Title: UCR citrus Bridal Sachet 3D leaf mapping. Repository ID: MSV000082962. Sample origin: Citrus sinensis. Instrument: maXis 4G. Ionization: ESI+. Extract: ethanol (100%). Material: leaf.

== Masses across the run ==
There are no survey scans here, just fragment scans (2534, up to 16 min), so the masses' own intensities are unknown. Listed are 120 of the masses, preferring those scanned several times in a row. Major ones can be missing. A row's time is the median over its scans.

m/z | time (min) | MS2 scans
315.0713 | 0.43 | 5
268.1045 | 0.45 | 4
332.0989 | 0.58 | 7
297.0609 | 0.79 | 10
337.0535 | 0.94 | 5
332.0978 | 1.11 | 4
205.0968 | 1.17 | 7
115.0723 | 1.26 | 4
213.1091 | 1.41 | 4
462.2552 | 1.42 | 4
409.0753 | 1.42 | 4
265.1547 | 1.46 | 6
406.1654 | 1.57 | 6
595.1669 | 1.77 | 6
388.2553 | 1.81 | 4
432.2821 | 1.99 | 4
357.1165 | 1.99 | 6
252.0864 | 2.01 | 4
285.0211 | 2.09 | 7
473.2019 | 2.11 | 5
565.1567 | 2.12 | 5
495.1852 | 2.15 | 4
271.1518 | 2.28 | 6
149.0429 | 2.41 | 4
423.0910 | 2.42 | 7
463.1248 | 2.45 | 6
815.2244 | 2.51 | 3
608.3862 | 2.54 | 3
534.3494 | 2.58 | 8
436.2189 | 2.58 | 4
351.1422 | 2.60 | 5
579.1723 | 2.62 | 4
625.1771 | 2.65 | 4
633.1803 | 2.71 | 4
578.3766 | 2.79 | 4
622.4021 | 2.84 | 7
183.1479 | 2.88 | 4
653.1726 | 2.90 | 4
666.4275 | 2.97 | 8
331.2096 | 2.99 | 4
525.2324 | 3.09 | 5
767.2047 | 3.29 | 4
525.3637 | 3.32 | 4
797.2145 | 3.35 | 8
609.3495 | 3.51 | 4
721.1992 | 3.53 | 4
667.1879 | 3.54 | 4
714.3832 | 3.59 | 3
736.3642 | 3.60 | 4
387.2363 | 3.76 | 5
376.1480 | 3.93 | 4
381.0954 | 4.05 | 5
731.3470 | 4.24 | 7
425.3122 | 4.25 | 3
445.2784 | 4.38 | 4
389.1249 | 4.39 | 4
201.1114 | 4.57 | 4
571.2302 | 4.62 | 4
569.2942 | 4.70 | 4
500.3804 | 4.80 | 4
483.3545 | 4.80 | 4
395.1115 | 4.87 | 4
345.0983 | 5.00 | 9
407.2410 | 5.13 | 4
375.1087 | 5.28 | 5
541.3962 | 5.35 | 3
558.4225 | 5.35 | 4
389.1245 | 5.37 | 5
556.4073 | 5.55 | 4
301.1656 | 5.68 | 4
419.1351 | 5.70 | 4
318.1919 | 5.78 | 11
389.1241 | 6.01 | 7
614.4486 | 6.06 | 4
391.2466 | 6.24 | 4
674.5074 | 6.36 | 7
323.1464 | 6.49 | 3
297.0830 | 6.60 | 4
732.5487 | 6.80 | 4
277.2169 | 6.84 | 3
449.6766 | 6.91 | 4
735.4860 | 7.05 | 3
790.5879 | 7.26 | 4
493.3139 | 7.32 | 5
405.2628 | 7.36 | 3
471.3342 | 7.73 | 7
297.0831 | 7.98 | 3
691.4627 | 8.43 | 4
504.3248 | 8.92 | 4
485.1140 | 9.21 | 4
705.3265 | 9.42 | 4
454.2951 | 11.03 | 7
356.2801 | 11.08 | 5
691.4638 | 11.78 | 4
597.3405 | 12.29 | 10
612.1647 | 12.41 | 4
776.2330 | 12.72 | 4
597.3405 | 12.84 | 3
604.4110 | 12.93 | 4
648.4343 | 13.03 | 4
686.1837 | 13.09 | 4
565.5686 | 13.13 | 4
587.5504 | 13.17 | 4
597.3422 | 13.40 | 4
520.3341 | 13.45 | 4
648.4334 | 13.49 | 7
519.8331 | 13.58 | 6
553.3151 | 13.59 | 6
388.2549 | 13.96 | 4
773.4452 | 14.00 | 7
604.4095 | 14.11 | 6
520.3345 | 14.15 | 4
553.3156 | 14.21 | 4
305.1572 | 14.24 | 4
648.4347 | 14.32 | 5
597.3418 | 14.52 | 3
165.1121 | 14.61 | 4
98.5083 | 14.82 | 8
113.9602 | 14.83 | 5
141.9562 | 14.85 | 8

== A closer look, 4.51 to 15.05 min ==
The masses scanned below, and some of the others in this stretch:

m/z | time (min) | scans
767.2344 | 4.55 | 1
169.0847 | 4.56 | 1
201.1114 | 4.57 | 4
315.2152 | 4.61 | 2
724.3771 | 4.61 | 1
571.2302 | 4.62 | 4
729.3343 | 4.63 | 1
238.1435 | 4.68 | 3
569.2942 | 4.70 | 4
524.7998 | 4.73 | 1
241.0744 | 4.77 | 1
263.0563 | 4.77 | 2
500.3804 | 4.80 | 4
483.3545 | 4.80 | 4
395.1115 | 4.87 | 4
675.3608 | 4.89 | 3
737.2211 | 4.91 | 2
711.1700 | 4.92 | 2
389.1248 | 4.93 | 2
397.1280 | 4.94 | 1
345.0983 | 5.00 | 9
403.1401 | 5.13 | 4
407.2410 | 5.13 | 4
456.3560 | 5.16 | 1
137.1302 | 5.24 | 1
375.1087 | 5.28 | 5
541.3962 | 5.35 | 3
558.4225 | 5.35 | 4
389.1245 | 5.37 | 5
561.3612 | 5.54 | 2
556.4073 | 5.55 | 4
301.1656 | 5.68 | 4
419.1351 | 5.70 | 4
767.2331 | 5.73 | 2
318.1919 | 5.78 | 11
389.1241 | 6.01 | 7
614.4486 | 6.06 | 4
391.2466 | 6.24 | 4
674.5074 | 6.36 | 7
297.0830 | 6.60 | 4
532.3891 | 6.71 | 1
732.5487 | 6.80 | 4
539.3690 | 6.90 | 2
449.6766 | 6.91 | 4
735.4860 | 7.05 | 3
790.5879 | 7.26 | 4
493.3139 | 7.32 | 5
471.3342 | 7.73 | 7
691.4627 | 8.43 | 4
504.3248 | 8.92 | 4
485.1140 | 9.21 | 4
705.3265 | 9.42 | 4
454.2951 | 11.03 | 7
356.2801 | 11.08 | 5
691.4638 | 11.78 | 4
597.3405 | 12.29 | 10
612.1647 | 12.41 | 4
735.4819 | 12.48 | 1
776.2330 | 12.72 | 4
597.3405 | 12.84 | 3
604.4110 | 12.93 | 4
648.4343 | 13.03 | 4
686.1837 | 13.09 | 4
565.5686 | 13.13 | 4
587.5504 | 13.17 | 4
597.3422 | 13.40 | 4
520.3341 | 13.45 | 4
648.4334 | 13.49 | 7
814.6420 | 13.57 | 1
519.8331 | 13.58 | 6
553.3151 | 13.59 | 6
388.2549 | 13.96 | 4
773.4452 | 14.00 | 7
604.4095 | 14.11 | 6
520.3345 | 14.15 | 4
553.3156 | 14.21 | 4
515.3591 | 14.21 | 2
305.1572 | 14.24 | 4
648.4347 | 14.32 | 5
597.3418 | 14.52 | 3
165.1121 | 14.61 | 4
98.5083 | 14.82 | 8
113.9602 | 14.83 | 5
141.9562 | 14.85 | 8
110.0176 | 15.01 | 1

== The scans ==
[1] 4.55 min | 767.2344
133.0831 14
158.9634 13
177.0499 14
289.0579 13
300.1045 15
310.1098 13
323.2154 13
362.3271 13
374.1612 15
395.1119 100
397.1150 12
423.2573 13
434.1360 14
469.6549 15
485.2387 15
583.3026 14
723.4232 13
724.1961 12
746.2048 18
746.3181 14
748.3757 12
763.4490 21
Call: The ion is C40H40NaO14+. A better scan would help confirm this.

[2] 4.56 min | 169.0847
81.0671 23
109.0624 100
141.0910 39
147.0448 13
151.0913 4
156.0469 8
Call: The ion is C9H13O3+. A better scan would help confirm this. Much of the strong signal is not assigned to this ion.

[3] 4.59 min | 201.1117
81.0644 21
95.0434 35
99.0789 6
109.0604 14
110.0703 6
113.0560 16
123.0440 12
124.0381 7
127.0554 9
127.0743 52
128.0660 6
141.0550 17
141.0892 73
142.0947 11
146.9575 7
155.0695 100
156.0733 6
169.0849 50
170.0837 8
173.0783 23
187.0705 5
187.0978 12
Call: Best ion formula, uncertain: C10H17O4+. A better scan would help confirm this.
Peak formulas, by exact mass:
- 99.0789 C6H11O+
- 123.0440 C7H7O2+
- 127.0743 C7H11O2+ (C3H6O2 lost)
- 141.0550 C7H9O3+ (C3H8O lost)
- 141.0892 C8H13O2+ (C2H4O2 lost)
- 155.0695 C8H11O3+ (C2H6O lost)
- 169.0849 C9H13O3+ (CH4O lost)
Chance of each structure for C10H16O4 [M+H]+:
- dimethyl cyclohexanedicarboxylate, COC(=O)C1CCC(C(=O)OC)CC1 0.10
- CCOC1OC(C)=C(C(=O)OC)C1C 0.03
- not listed 0.87

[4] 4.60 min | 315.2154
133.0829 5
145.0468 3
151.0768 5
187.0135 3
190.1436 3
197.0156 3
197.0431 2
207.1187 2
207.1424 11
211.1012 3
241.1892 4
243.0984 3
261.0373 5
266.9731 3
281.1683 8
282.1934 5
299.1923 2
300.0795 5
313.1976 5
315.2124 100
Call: The ion is C15H32NaO5+. Another ion of the same compound would help confirm this.

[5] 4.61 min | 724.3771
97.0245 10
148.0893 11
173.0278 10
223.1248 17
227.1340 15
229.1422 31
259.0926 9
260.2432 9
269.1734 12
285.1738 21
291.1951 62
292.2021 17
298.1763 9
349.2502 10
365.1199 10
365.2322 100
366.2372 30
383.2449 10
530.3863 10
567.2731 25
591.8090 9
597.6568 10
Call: Best ion formula, uncertain: C33H58NO16+. Another ion of the same compound would help confirm this.
Peak formulas, by exact mass:
- 229.1422 C12H21O4+
- 269.1734 C15H25O4+
- 291.1951 C18H27O3+
- 349.2502 C25H33O+
- 365.1199 C18H21O8+
- 365.2322 C21H33O5+

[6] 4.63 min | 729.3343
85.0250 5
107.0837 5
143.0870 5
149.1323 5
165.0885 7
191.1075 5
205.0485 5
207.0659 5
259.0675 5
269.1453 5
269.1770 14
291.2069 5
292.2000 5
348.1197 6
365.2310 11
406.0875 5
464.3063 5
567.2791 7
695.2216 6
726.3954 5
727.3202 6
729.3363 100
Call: Losses from the precursor: C6H10O5 to 567.2791. Fragments with one fitting formula: 149.1323 C11H17+. Formula: undetermined. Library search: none.

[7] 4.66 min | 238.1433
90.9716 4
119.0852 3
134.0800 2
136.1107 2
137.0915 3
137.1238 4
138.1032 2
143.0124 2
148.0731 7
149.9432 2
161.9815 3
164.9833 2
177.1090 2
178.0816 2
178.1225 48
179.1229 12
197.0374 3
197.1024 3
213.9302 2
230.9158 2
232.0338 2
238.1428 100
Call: Likely formula C13H19NO3 ([M+H]+, ion C13H20NO3+). A better scan would help confirm this.
Peak formulas, by exact mass:
- 119.0852 C9H11+
- 136.1107 C9H14N+
- 178.1225 C11H16NO+ (C2H4O2 lost)
- 238.1428 C13H20NO3+ precursor

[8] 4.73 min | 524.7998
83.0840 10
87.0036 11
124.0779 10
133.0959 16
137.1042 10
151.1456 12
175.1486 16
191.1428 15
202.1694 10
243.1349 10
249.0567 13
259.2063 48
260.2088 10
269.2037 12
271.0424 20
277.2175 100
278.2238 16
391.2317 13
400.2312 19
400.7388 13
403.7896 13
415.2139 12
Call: Fragments with one fitting formula: 133.0959 C5H13N2O2+, 83.0840 C6H11+. Formula: undetermined. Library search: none.

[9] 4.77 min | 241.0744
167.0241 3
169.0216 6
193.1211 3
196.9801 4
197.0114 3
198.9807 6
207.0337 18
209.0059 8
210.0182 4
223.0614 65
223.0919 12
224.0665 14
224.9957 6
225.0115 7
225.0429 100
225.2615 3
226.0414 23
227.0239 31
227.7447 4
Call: Likely siloxane background ion.

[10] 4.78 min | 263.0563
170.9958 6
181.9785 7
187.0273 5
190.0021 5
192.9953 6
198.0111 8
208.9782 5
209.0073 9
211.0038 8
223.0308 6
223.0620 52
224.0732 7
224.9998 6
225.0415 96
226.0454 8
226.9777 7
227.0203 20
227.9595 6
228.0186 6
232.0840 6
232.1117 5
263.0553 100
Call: Likely siloxane background ion. A better scan would help confirm this.

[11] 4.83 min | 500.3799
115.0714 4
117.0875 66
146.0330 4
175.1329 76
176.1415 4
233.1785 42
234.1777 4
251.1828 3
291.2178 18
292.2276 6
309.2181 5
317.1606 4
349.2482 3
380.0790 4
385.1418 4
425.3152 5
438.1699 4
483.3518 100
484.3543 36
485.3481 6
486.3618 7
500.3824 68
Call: Best ion formula, uncertain: C24H54NO9+. A better scan would help confirm this.
Peak formulas, by exact mass:
- 175.1329 C9H19O3+
- 176.1415 C12H18N+
- 483.3518 C24H51O9+ (NH3 lost)
- 500.3824 C24H54NO9+ precursor

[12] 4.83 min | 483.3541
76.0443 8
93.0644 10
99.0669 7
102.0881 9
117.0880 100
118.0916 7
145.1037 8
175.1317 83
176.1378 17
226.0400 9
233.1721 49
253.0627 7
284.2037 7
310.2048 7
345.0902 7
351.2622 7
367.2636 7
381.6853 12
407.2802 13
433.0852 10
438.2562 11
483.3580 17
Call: Best ion formula, uncertain: C24H51O9+. Much of the strong signal is not assigned to this ion.

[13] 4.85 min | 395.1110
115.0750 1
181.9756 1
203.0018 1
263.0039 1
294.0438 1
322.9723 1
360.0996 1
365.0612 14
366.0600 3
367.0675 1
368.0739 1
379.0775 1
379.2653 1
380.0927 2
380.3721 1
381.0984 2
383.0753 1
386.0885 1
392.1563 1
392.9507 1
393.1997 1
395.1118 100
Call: Likely formula C20H20O7 ([M+Na]+, ion C20H20NaO7+). Class: Flavonoids. A better scan would help confirm this.
Peak formulas, by exact mass:
- 115.0750 C6H11O2+
- 365.0612 C18H14NaO7+ (C2H6 lost)
- 379.0775 C19H16NaO7+ (CH4 lost)
- 395.1118 C20H20NaO7+ precursor

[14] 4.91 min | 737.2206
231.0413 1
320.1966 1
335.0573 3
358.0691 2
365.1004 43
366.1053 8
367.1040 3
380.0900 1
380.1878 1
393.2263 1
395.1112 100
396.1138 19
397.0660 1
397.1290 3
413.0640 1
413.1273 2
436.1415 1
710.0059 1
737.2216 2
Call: Best ion formula, uncertain: C32H42NaO18+. A better scan would help confirm this.

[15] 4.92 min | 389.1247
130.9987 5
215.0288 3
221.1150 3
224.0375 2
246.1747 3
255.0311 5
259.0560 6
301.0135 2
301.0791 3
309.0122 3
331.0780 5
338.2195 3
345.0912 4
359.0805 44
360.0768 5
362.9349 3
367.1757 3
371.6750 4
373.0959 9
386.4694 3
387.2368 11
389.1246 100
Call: Best ion formula, uncertain: C20H21O8+. A better scan would help confirm this.

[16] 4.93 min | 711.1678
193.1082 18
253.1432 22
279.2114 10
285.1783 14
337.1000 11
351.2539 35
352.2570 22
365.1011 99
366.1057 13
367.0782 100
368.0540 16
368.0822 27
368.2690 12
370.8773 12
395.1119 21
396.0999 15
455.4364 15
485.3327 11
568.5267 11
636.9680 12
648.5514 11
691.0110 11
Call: Best ion formula, uncertain: C36H32NaO14+. A better scan would help confirm this.
Peak formulas, by exact mass:
- 253.1432 C14H21O4+

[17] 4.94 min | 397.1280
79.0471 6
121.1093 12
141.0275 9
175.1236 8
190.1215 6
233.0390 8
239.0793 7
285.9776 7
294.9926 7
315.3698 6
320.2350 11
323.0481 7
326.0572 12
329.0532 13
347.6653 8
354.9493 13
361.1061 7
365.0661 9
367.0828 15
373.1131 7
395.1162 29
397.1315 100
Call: Losses from the precursor: 2 H2O to 361.1061. Fragments with one fitting formula: 141.0275 C5H5N2O3+. Formula: undetermined. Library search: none.

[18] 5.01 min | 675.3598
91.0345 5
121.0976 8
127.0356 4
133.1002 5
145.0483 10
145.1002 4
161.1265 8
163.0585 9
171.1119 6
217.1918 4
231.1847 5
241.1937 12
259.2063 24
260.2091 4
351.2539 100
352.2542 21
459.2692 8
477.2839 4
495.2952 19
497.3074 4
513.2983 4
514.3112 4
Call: Best ion formula, uncertain: C33H55O14+. A better scan would help confirm this.
Peak formulas, by exact mass:
- 133.1002 C10H13+
- 145.0483 C6H9O4+
- 163.0585 C6H11O5+
- 241.1937 C18H25+
- 259.2063 C18H27O+
- 351.2539 C21H35O4+
- 477.2839 C27H41O7+
- 495.2952 C27H43O8+

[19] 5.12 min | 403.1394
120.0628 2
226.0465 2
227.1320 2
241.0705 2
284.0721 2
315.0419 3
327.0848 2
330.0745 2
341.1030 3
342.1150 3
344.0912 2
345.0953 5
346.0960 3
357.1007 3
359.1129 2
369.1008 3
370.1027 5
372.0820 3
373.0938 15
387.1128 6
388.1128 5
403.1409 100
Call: Likely formula C21H22O8 ([M+H]+, ion C21H23O8+). Class: Flavonoids.
Peak formulas, by exact mass:
- 241.0705 C11H13O6+
- 327.0848 C18H15O6+ (C3H8O2 lost)
- 341.1030 C19H17O6+ (C2H6O2 lost)
- 345.0953 C18H17O7+ (C3H6O lost)
- 359.1129 C19H19O7+ (C2H4O lost)
- 373.0938 C19H17O8+ (C2H6 lost)
- 403.1409 C21H23O8+ precursor
Chance of each structure for C21H22O8 [M+H]+:
- Hexamethylquercetagetin, COc1ccc(-c2oc3cc(OC)c(OC)c(OC)c3c(=O)c2OC)cc1OC 0.26
- not listed 0.74

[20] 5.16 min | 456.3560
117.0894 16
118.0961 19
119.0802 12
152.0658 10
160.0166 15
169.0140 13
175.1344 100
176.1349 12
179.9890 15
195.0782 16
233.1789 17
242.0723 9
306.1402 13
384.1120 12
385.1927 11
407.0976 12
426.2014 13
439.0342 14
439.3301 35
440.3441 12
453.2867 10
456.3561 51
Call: Losses from the precursor: NH3 to 439.3301. Fragments with one fitting formula: 119.0802 C4H11N2O2+, 118.0961 C4H12N3O+. Formula: undetermined. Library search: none.

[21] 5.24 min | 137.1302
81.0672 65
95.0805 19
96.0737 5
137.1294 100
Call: The ion is C8H18Na+. Class: Saturated hydrocarbons. May be an in-source fragment.

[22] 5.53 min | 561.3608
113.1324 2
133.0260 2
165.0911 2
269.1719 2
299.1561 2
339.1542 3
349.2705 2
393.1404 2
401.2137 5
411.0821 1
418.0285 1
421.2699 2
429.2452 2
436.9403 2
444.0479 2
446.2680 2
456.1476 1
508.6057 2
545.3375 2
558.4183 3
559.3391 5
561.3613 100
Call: Fragments with one fitting formula: 113.1324 C8H17+. Formula: undetermined. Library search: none.

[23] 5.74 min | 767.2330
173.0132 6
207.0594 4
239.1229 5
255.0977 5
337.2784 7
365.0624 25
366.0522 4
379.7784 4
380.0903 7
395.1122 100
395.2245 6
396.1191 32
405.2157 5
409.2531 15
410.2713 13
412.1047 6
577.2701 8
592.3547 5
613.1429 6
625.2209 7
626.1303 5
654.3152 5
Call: Best ion formula, uncertain: C40H40NaO14+.
Peak formulas, by exact mass:
- 239.1229 C11H20NaO4+
- 255.0977 C14H16NaO3+
- 405.2157 C28H30NaO+
- 613.1429 C37H25O9+

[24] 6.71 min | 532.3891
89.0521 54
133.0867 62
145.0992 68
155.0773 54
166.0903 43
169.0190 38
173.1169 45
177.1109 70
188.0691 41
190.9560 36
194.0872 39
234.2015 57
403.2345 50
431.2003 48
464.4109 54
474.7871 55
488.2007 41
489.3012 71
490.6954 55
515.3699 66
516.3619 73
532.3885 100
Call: Best ion formula, uncertain: C28H54NO8+. A better scan would help confirm this.

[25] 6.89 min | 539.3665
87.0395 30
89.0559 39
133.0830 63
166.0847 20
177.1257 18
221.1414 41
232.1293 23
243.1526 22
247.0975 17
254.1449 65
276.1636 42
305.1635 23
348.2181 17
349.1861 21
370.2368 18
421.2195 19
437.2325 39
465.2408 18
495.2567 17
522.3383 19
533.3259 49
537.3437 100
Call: Level 4: C25H47N8O5+.
Peak formulas, by exact mass:
- 166.0847 C9H12NO2+
- 177.1257 C12H17O+
- 254.1449 C7H20N5O5+
- 276.1636 C10H22N5O4+
- 349.1861 C17H25N4O4+
- 522.3383 C25H44N7O5+ (NH3 lost)

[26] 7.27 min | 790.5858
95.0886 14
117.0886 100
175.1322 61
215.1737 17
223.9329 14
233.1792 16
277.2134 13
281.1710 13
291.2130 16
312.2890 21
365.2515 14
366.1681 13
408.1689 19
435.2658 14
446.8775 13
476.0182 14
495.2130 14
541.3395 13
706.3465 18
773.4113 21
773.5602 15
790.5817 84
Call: Losses from the precursor: NH3 to 773.5602. Formula: undetermined. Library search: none.

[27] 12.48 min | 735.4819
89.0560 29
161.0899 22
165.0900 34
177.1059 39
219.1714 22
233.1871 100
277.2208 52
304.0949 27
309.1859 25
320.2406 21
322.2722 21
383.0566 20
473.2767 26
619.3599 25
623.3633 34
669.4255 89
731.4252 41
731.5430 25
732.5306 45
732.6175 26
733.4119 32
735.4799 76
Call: Best ion formula, uncertain: C38H71O13+. A better scan would help confirm this. Much of the strong signal is not assigned to this ion.

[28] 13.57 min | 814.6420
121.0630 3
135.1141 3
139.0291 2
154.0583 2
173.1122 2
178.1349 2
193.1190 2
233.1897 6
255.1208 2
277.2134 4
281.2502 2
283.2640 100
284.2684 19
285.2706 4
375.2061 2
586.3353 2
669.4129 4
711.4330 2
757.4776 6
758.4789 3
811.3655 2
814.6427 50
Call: Likely formula C46H84O10 ([M+NH4]+, ion C46H88NO10+).
Peak formulas, by exact mass:
- 233.1897 C16H25O+
- 277.2134 C18H29O2+
- 283.2640 C18H35O2+
- 814.6427 C46H88NO10+ precursor
Chance of each structure for C46H84O10 [M+NH4]+:
- CCCCCCCCCCCCCCCC(=O)OCCOCCOCCOCCOCCOCCOCCOCCOc1ccc(CCCCCCCC)cc1 0.45
- not listed 0.55

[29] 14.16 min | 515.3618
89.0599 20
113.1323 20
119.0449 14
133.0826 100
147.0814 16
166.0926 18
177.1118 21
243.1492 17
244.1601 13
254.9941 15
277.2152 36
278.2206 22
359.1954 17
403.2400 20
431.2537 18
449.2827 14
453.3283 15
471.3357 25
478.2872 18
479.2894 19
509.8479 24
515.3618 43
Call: Best ion formula, uncertain: C28H51O8+. A better scan would help confirm this. Much of the strong signal is not assigned to this ion.

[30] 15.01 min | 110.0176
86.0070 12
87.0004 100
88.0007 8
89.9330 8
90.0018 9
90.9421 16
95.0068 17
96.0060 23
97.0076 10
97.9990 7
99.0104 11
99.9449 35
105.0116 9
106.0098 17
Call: Likely magnesium adduct ion: MgC2H7O2Na+.

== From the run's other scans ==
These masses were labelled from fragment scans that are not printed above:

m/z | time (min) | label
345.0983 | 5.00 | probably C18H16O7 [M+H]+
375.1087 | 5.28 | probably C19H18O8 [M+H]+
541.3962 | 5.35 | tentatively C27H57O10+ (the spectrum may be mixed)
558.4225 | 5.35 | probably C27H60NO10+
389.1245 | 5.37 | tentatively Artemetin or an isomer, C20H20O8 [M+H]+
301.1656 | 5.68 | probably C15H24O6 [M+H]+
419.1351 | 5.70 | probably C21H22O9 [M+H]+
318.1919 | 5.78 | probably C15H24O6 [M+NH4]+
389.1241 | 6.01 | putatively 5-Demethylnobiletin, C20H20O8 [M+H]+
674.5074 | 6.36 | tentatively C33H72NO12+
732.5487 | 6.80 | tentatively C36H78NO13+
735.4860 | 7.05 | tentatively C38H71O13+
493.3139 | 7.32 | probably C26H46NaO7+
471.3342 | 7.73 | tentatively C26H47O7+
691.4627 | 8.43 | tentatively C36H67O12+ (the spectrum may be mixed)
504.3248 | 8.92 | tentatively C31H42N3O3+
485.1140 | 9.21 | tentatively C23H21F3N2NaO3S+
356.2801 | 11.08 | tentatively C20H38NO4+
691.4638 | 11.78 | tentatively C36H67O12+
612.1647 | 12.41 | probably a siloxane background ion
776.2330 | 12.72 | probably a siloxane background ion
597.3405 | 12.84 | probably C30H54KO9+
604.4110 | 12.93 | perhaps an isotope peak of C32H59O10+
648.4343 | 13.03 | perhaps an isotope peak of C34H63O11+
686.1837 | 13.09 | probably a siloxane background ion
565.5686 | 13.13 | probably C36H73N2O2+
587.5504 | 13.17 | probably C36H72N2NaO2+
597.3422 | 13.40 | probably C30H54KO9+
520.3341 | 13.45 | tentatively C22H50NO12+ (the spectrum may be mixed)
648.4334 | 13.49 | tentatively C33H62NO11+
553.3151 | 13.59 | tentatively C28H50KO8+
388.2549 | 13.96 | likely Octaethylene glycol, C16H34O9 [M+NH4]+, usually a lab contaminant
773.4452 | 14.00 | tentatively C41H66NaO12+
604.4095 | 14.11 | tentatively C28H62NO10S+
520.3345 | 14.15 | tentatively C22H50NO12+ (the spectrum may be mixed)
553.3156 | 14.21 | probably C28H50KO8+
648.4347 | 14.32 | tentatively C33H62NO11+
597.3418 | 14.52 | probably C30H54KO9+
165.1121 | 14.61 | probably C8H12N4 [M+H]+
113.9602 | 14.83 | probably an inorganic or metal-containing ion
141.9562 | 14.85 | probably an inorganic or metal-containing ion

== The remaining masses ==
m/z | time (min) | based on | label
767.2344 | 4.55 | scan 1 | probably C40H40NaO14+
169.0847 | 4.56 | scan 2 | probably C9H13O3+ (the spectrum may be mixed)
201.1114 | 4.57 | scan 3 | tentatively C10H17O4+
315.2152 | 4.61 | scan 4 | probably C15H32NaO5+
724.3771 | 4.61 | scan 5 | tentatively C33H58NO16+
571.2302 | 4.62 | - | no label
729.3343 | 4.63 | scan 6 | no label
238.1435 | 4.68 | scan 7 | probably C13H19NO3 [M+H]+
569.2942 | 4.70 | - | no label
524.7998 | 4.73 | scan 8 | no label
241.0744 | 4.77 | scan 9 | probably a siloxane background ion
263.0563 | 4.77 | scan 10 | probably a siloxane background ion
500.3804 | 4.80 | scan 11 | tentatively C24H54NO9+
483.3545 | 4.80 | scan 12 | tentatively C24H51O9+ (the spectrum may be mixed)
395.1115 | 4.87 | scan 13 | probably C20H20O7 [M+Na]+
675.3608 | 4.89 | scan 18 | tentatively C33H55O14+
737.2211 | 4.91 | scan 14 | tentatively C32H42NaO18+
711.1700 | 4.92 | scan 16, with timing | probably [2M+Na]+ of the molecule that gives 345.0983 (C18H16O7)
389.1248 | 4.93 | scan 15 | tentatively C20H21O8+
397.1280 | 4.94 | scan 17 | no label
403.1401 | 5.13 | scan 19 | probably C21H22O8 [M+H]+
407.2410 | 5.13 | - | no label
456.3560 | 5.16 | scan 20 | no label
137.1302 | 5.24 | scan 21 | C8H18Na+
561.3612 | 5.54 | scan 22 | no label
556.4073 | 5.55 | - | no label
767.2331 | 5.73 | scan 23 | tentatively C40H40NaO14+
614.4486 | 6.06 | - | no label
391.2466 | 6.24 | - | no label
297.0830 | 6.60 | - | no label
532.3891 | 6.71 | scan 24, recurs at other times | tentatively C28H54NO8+ (perhaps background, or a peak's tail)
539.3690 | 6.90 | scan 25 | C25H47N8O5+
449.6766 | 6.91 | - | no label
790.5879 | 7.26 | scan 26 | no label
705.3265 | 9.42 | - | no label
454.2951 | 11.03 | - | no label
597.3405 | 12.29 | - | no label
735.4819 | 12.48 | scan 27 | tentatively C38H71O13+ (the spectrum may be mixed)
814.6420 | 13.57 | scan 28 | probably C46H84O10 [M+NH4]+
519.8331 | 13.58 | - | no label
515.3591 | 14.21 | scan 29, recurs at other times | tentatively C28H51O8+ (the spectrum may be mixed) (perhaps background, or a peak's tail)
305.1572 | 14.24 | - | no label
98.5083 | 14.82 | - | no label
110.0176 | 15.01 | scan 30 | probably a magnesium adduct ion

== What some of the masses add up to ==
- At 5.00 min, 2 masses probably come from one molecule, C18H16O7: 345.0983 [M+H]+ and 711.1700 [2M+Na]+.